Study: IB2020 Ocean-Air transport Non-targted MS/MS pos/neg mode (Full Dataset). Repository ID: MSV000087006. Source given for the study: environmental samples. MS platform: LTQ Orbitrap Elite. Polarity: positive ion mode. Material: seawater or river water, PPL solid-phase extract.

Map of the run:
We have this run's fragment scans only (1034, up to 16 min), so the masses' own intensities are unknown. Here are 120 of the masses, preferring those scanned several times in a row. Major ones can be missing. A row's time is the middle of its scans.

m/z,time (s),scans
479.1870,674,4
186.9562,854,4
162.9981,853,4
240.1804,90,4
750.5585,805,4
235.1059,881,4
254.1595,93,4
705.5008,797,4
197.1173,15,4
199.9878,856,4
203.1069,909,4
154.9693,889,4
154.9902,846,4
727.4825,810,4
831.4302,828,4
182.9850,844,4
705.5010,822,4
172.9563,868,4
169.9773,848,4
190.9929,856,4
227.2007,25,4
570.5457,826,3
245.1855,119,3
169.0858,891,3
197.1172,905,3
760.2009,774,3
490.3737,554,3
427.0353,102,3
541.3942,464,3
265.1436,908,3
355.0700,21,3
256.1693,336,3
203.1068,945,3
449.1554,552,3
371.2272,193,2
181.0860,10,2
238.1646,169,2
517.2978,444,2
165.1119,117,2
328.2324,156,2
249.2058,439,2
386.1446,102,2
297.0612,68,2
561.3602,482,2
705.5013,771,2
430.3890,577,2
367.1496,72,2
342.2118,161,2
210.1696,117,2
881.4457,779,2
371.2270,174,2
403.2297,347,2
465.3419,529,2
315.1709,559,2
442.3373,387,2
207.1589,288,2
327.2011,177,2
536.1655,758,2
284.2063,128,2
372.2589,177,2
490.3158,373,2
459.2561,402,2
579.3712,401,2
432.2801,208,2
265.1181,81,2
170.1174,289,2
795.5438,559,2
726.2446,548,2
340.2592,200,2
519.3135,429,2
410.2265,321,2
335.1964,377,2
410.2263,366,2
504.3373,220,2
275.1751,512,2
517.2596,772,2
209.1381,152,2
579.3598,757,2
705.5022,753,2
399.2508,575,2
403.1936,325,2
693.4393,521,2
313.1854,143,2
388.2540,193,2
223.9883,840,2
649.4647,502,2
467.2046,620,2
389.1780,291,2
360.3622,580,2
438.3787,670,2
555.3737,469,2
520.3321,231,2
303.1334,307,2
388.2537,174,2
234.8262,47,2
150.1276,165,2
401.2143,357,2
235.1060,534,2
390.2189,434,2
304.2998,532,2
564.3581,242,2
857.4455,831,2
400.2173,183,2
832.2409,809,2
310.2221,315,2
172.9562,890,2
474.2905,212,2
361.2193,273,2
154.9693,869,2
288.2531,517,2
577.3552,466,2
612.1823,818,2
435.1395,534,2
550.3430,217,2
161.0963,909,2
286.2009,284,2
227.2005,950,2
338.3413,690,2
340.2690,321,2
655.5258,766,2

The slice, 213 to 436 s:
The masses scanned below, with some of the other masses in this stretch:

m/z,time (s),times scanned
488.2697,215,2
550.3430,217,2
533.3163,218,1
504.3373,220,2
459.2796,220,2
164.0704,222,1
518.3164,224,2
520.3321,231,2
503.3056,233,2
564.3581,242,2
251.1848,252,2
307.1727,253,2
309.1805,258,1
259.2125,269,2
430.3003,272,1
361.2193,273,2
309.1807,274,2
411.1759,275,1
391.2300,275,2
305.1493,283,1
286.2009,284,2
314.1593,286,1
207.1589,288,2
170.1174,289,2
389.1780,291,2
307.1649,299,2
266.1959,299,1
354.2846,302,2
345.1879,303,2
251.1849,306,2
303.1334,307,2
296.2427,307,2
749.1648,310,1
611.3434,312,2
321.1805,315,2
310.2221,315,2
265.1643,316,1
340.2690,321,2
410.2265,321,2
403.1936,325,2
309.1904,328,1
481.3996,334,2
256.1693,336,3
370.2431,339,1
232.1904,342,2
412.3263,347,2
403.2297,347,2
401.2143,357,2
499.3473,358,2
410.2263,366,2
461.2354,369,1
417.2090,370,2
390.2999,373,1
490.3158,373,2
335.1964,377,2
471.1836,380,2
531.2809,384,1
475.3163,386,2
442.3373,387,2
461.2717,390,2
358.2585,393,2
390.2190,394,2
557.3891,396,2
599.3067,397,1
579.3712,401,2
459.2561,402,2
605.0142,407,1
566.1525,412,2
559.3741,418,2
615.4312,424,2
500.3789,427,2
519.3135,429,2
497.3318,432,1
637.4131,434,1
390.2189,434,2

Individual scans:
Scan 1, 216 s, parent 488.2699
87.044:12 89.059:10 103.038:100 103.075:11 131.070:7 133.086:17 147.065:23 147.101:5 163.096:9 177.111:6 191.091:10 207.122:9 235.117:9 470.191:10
Likely formula C20H38O12 ([M+NH4]+, ion C20H42NO12+). Class: Carboxylic acids and derivatives.
Peak formulas, by exact mass: 235.117: C10H19O6+ | 207.122: C9H19O5+ | 191.091: C8H15O5+ | 177.111: C8H17O4+ | 163.096: C7H15O4+ | 147.101: C7H15O3+ | 147.065: C6H11O4+ | 133.086: C6H13O3+ | 131.070: C6H11O3+ | 103.075: C5H11O2+ | 103.038: C4H7O3+ | 89.059: C4H9O2+ | 87.044: C4H7O2+
Chance of each structure for C20H38O12 [M+NH4]+: CCOC(=O)COCCOCCOCCOCCOCCOCCOCCOCC(=O)O (in silico) (0.15) | COC(=O)CCOCCOCCOCCOCCOCCOCCOCCOCC(=O)O (0.13) | COC(=O)COCCOCCOCCOCCOCCOCCOCCOCC(=O)OC (0.04) | CC(=O)OCCOCCOCCOCCOCCOCCOCCOCCOCC(=O)O (0.03) | other (0.65)

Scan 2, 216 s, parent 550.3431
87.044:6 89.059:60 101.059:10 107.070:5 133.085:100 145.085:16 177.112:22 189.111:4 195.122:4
Tentatively OCCOCCOCCOCC(COCCOCCO)(COCCOCCO)COCCOCCO or a related isomer (C23H48O13, [M+NH4]+).
Peak formulas, by exact mass: 195.122: C8H19O5+ | 189.111: C9H17O4+ | 177.112: C8H17O4+ | 145.085: C7H13O3+ | 133.085: C6H13O3+ | 107.070: C4H11O3+ | 101.059: C5H9O2+ | 89.059: C4H9O2+ | 87.044: C4H7O2+

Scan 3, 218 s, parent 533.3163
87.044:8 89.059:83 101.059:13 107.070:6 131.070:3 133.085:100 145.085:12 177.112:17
Elutes with scan 2, and the two masses fit one molecule, C23H48O13, as [M+NH4]+ there and [M+H]+ here. Tentatively OCCOCCOCCOCC(COCCOCCO)(COCCOCCO)COCCOCCO or a related isomer (C23H48O13, [M+H]+).
Peak formulas, by exact mass: 177.112: C8H17O4+ | 145.085: C7H13O3+ | 133.085: C6H13O3+ | 107.070: C4H11O3+ | 101.059: C5H9O2+ | 89.059: C4H9O2+ | 87.044: C4H7O2+

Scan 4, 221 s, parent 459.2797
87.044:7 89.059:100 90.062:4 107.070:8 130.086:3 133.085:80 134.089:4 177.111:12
Likely decaethylene glycol, OCCOCCOCCOCCOCCOCCOCCOCCOCCOCCO (C20H42O11, [M+H]+). Class: Organooxygen compounds.
Peak formulas, by exact mass: 177.111: C8H17O4+ (*CCOCCOCCOCCO) | 133.085: C6H13O3+ (*CCOCCOCCO) | 107.070: C4H11O3+ (*OCCOCCO) | 89.059: C4H9O2+ (*CCOCCO) | 87.044: C4H7O2+
Chance of each structure for C20H42O11 [M+H]+: decaethylene glycol, OCCOCCOCCOCCOCCOCCOCCOCCOCCOCCO (0.72) | other (0.28)

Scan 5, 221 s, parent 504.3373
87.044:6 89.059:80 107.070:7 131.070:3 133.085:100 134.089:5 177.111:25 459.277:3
Tentatively CCOCCOCCOCCOCCOCCOCCOCCOCCOCCOCCO (C22H46O11, [M+NH4]+).
Peak formulas, by exact mass: 177.111: C8H17O4+ | 133.085: C6H13O3+ | 107.070: C4H11O3+ | 89.059: C4H9O2+ | 87.044: C4H7O2+
Chance of each structure for C22H46O11 [M+NH4]+: CCOCCOCCOCCOCCOCCOCCOCCOCCOCCOCCO (0.64) | OCCOCCOCCOCCOCCCCOCCOCCOCCOCCOCCO (0.03) | other (0.33)

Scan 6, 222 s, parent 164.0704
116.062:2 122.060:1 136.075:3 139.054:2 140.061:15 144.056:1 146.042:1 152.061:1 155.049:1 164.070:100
Ion formula probably C9H10NO2+.

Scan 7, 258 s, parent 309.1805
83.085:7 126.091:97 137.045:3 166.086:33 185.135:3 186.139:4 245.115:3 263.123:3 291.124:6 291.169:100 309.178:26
Ion formula C16H25N2O4+; adduct and structure open.
Peak formulas, by exact mass: 309.178: C16H25N2O4+ precursor | 291.169: C16H23N2O3+ (loss of H2O) | 166.086: C9H12NO2+ (loss of C7H13NO2) | 126.091: C7H12NO+ (loss of C9H13NO3) | 83.085: C6H11+

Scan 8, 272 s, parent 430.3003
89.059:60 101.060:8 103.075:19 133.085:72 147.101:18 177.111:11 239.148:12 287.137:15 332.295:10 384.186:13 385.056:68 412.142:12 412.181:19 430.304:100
By mass alone: 147.101 C7H15O3+, 133.085 C6H13O3+, 103.075 C5H11O2+, 101.060 C5H9O2+, 89.059 C4H9O2+. Commonly read as 133.085 (polyethylene glycol unit), 89.059 (polyethylene glycol unit), though other structures fit.

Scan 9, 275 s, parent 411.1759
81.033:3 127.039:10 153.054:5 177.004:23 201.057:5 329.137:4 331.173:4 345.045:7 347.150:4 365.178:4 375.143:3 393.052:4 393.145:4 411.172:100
By mass alone: 153.054 C8H9O3+, 127.039 C6H7O3+, 81.033 C5H5O+.

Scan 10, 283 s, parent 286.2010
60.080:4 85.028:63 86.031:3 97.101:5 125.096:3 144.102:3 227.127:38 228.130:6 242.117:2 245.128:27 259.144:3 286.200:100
CAR 8:1, C15H27NO4, [M+H]+; acylcarnitine by its class-specific fragments. Double-bond position and branching are not determined.
Peak formulas, by exact mass: 286.200: C15H28NO4+ precursor | 227.127: C12H19O4+ (loss of C3H9N) | 144.102: C7H14NO2+ (loss of C8H14O2) | 125.096: C8H13O+ (loss of C7H15NO3) | 97.101: C7H13+ (loss of C8H15NO4) | 85.028: C4H5O2+ | 60.080: C3H10N+

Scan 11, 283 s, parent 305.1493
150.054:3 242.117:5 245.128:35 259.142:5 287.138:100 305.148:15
Ion formula C16H21N2O4+; adduct and structure open. Class: Pyrrolines.
Peak formulas, by exact mass: 305.148: C16H21N2O4+ precursor | 287.138: C16H19N2O3+ (loss of H2O) | 259.142: C15H19N2O2+ (loss of CH2O2) | 245.128: C14H17N2O2+ (loss of C2H4O2) | 242.117: C15H16NO2+ (loss of CH5NO2)

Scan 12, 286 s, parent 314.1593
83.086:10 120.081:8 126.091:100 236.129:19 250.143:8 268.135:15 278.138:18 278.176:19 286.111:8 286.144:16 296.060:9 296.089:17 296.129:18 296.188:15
Ion formula C15H24NO6+; adduct and structure open. A better scan would help confirm this.

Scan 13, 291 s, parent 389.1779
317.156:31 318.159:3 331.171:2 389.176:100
Likely formula C16H30O9 ([M+Na]+, ion C16H30NaO9+). Class: Carboxylic acids and derivatives.
Peak formulas, by exact mass: 389.176: C16H30NaO9+ precursor | 331.171: C14H28NaO7+ (loss of C2H2O2) | 317.156: C13H26NaO7+ (loss of C3H4O2)
Chance of each structure for C16H30O9 [M+Na]+: C=COCCOCCOCCOCCOCCOCCOCC(=O)O (0.15) | other (0.85)

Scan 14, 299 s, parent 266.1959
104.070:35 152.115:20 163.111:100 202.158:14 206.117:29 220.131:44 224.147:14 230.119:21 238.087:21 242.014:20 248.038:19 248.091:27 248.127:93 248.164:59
Ion formula probably C12H28NO5+. This ion alone may not settle the call.

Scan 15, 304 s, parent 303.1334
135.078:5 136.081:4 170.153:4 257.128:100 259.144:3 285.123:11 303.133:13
Likely formula C16H18N2O4 ([M+H]+, ion C16H19N2O4+).
Peak formulas, by exact mass: 303.133: C16H19N2O4+ precursor | 285.123: C16H17N2O3+ (loss of H2O) | 257.128: C15H17N2O2+ (loss of CH2O2)
Chance of each structure for C16H18N2O4 [M+H]+: C=CC1=C(C)C(=CC2=C(C)C(CCC(=O)O)C(=O)N2)NC1=O (0.10) | CCC1=C(C)C(=O)NC1=CC1=NC(=O)C(CCC(=O)O)=C1C (in silico) (0.07) | other (0.83)

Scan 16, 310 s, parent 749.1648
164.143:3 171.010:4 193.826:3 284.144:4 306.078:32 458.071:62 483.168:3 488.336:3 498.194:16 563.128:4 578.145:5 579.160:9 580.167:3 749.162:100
Ion formula probably C37H37N2O9S3+.
Peak formulas, by exact mass: 749.162: C37H37N2O9S3+ precursor | 579.160: C30H31N2O6S2+ (loss of C7H6O3S) | 563.128: C29H27N2O6S2+ (loss of C8H10O3S) | 498.194: C27H32NO6S+ | 458.071: C22H20NO6S2+ | 306.078: C15H16NO4S+ | 171.010: C7H7O3S+ | 164.143: C11H18N+

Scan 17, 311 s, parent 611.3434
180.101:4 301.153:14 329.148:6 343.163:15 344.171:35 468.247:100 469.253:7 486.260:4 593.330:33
Likely formula C33H46N4O7 ([M+H]+, ion C33H47N4O7+). Class: Tetrapyrroles and derivatives.
Peak formulas, by exact mass: 593.330: C33H45N4O6+ (loss of H2O) | 468.247: C26H34N3O5+ (loss of C7H13NO2) | 344.171: C19H24N2O4+• | 343.163: C19H23N2O4+ | 329.148: C18H21N2O4+ | 301.153: C17H21N2O3+
Chance of each structure for C33H46N4O7 [M+H]+: CCC1C(C=C2NC(Cc3[nH]c(CC4NC(=O)C(C(C)O)=C4C)c(C)c3CCC(=O)O)=C(CCC(=O)O)C2C)NC(=O)C1C (0.05) | CC=C1C(O)NC(Cc2[nH]c(C=c3[nH]c(=C(O)C4NC(=O)C(C)C4CC)c(C)c3CCC(=O)O)c(CCC(=O)O)c2C)C1C (0.05) | other (0.90)

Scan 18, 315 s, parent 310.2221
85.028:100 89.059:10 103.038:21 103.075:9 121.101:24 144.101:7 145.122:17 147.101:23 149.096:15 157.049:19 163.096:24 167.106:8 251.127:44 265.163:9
By mass alone: 163.096 C7H15O4+, 147.101 C7H15O3+, 145.122 C8H17O2+, 103.075 C5H11O2+, 103.038 C4H7O3+, 89.059 C4H9O2+, 85.028 C4H5O2+.

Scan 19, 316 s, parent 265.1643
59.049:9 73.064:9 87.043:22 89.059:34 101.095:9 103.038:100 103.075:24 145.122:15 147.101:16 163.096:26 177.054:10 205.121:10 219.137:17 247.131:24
Likely formula C12H24O6 ([M+H]+, ion C12H25O6+).
Peak formulas, by exact mass: 163.096: C7H15O4+ (loss of C5H10O2) | 147.101: C7H15O3+ (loss of C5H10O3) | 145.122: C8H17O2+ (loss of C4H8O4) | 103.075: C5H11O2+ (loss of C7H14O4) | 103.038: C4H7O3+ (loss of C8H18O3) | 101.095: C6H13O+ (loss of C6H12O5) | 89.059: C4H9O2+ (loss of C8H16O4) | 87.043: C4H7O2+ (loss of C8H18O4) | 73.064: C4H9O+ (loss of C8H16O5) | 59.049: C3H7O+
Chance of each structure for C12H24O6 [M+H]+: 2-[2-[2-(2-butoxyethoxy)ethoxy]ethoxy]acetic acid, CCCCOCCOCCOCCOCC(=O)O (0.18) | other (0.82)

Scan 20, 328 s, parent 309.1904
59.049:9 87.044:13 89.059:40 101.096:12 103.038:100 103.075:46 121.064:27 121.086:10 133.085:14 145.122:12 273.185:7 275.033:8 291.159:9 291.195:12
Likely formula C14H28O7 ([M+H]+, ion C14H29O7+).
Peak formulas, by exact mass: 145.122: C8H17O2+ (loss of C6H12O5) | 133.085: C6H13O3+ (loss of C8H16O4) | 121.086: C5H13O3+ (loss of C9H16O4) | 121.064: C8H9O+ | 103.075: C5H11O2+ | 103.038: C4H7O3+ | 101.096: C6H13O+ | 89.059: C4H9O2+ | 87.044: C4H7O2+ | 59.049: C3H7O+

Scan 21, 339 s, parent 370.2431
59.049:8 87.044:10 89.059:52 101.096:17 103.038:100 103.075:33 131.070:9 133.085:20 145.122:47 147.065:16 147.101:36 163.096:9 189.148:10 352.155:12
Formula candidates: C16H36NO8+, score 0.89. Under C16H36NO8+: assigned product ions: 189.148 C10H21O3+, 163.096 C7H15O4+, 147.101 C7H15O3+, 147.065 C6H11O4+, 145.122 C8H17O2+, 133.085 C6H13O3+, 131.070 C6H11O3+, 103.075 C5H11O2+, 103.038 C4H7O3+, 101.096 C6H13O+, 89.059 C4H9O2+, 87.044 C4H7O2+, 59.049 C3H7O+.

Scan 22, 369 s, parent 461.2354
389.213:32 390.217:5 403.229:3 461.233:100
Likely formula C20H38O10 ([M+Na]+, ion C20H38NaO10+). Class: Carboxylic acids and derivatives. A better scan would help confirm this.
Peak formulas, by exact mass: 461.233: C20H38NaO10+ precursor | 403.229: C18H36NaO8+ (loss of C2H2O2) | 389.213: C17H34NaO8+ (loss of C3H4O2)
Chance of each structure for C20H38O10 [M+Na]+: CC(COC(C)COC(C)COC(C)COC(C)COC(C)C(=O)O)OCC(=O)O (in silico) (0.10) | C=CCOCCOCCOCCOCCOCCOCCOCCOCCC(=O)O (0.06) | other (0.84)

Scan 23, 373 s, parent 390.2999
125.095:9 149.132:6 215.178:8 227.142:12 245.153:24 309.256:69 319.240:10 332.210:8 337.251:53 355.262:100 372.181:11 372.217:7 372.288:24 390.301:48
Ion formula C24H40NO3+; adduct and structure open. Class: Steroids and steroid derivatives.
Peak formulas, by exact mass: 390.301: C24H40NO3+ precursor | 372.288: C24H38NO2+ (loss of H2O) | 355.262: C24H35O2+ (loss of H2O + NH3) | 337.251: C24H33O+ (loss of 2 H2O + NH3) | 319.240: C24H31+ | 309.256: C23H33+ | 245.153: C16H21O2+ (loss of C8H19NO) | 215.178: C16H23+ (loss of C8H17NO3) | 149.132: C11H17+ | 125.095: C8H13O+

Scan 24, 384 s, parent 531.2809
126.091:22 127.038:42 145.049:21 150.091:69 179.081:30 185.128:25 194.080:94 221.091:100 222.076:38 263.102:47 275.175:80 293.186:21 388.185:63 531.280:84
Formula candidates: C27H39N4O7+, score 0.31. By mass alone: 150.091 C9H12NO+, 145.049 C6H9O4+, 127.038 C6H7O3+, 126.091 C7H12NO+.

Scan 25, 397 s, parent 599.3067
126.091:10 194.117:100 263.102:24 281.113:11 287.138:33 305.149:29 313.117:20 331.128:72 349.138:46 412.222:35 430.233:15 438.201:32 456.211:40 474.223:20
Likely formula C31H42N4O8 ([M+H]+, ion C31H43N4O8+).
Peak formulas, by exact mass: 456.211: C24H30N3O6+ (loss of C7H13NO2) | 438.201: C24H28N3O5+ (loss of C7H15NO3) | 430.233: C23H32N3O5+ (loss of C8H11NO3) | 412.222: C23H30N3O4+ (loss of C8H13NO4) | 349.138: C17H21N2O6+ | 331.128: C17H19N2O5+ | 313.117: C17H17N2O4+ | 305.149: C16H21N2O4+ | 287.138: C16H19N2O3+ | 263.102: C13H15N2O4+ | 194.117: C11H16NO2+ | 126.091: C7H12NO+

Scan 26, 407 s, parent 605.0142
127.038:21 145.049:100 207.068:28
By mass alone: 145.049 C6H9O4+, 127.038 C6H7O3+.

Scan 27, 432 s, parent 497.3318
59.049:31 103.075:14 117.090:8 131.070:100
Ion formula C24H49O10+; adduct and structure open.
Peak formulas, by exact mass: 131.070: C6H11O3+ | 117.090: C6H13O2+ | 103.075: C5H11O2+ | 59.049: C3H7O+

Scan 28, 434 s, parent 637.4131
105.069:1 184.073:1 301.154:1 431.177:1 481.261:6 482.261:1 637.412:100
Likely formula C30H62O12 ([M+Na]+, ion C30H62NaO12+). Class: Organooxygen compounds. This ion alone may not settle the call.
Peak formulas, by exact mass: 637.412: C30H62NaO12+ precursor | 481.261: C20H42NaO11+ (loss of C10H20O) | 105.069: C8H9+

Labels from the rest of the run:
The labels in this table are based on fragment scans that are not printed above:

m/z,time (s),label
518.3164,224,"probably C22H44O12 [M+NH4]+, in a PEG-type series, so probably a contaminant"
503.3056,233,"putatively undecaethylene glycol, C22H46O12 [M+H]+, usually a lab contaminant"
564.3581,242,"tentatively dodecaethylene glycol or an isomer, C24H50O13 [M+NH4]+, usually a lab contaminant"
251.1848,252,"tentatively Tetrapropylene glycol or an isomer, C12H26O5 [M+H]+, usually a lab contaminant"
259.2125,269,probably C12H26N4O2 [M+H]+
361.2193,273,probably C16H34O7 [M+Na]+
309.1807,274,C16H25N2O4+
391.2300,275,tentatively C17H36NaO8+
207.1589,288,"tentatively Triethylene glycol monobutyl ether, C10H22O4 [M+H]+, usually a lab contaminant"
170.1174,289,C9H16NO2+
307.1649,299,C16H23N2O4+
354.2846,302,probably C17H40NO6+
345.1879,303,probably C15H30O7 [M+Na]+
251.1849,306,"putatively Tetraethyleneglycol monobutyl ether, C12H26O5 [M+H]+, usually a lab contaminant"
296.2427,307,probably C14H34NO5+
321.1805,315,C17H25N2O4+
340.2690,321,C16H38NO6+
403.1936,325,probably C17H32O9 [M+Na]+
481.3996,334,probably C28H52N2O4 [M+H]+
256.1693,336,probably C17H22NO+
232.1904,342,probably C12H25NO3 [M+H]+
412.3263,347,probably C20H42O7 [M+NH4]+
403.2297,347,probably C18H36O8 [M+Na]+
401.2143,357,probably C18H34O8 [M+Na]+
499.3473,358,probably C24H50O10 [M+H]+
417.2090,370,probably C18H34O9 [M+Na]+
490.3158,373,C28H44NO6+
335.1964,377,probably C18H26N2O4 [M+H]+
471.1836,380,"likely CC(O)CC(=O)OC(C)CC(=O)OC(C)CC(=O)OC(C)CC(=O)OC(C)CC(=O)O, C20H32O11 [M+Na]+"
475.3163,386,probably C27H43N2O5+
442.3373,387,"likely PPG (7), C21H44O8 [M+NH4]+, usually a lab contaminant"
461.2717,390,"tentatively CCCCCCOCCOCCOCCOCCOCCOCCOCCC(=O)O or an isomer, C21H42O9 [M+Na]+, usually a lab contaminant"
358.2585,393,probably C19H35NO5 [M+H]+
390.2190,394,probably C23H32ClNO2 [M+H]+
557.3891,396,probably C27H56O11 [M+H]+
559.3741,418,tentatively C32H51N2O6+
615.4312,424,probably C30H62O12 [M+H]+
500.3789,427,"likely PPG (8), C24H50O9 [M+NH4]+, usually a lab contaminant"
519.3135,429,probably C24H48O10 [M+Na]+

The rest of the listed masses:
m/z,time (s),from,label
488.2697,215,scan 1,probably C20H38O12 [M+NH4]+
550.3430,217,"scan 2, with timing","probably [M+NH4]+ of the molecule that gives 533.3163 (tentatively OCCOCCOCCOCC(COCCOCCO)(COCCOCCO)COCCOCCO or an isomer), usually a lab contaminant"
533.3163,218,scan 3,"tentatively OCCOCCOCCOCC(COCCOCCO)(COCCOCCO)COCCOCCO or an isomer, C23H48O13 [M+H]+, usually a lab contaminant"
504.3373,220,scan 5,"tentatively CCOCCOCCOCCOCCOCCOCCOCCOCCOCCOCCO, C22H46O11 [M+NH4]+, usually a lab contaminant"
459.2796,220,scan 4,"likely decaethylene glycol, C20H42O11 [M+H]+, usually a lab contaminant"
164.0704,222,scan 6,tentatively C9H10NO2+
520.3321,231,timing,"probably [M+NH4]+ of the molecule that gives 503.3056 (putatively undecaethylene glycol), usually a lab contaminant"
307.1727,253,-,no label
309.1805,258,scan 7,C16H25N2O4+
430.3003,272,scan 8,no label
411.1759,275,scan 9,no label
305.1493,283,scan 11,C16H21N2O4+
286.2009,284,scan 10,"CAR 8:1, C15H27NO4 [M+H]+"
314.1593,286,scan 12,probably C15H24NO6+
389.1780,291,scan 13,probably C16H30O9 [M+Na]+
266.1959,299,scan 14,tentatively C12H28NO5+
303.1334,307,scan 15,probably C16H18N2O4 [M+H]+
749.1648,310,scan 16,tentatively C37H37N2O9S3+
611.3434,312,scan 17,probably C33H46N4O7 [M+H]+
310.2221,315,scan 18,no label
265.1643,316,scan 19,probably C12H24O6 [M+H]+
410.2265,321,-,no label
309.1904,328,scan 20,probably C14H28O7 [M+H]+
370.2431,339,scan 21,no label
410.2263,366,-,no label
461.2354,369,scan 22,probably C20H38O10 [M+Na]+
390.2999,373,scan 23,C24H40NO3+
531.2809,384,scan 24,no label
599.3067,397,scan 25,probably C31H42N4O8 [M+H]+
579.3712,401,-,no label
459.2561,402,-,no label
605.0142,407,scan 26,no label
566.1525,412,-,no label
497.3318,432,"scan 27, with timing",probably [M+H]+ of the molecule that gives 519.3135 (C24H48O10)
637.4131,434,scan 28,probably C30H62O12 [M+Na]+
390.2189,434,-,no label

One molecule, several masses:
- At 218 s, 2 masses probably come from one molecule, tentatively OCCOCCOCCOCC(COCCOCCO)(COCCOCCO)COCCOCCO or an isomer (C23H48O13), usually a lab contaminant: 533.3163 [M+H]+ and 550.3430 [M+NH4]+.
- At 233 s, 2 masses probably come from one molecule, putatively undecaethylene glycol (C22H46O12), usually a lab contaminant: 503.3056 [M+H]+ and 520.3321 [M+NH4]+.
- At 429 s, 2 masses probably come from one molecule, C24H48O10: 519.3135 [M+Na]+ and 497.3318 [M+H]+.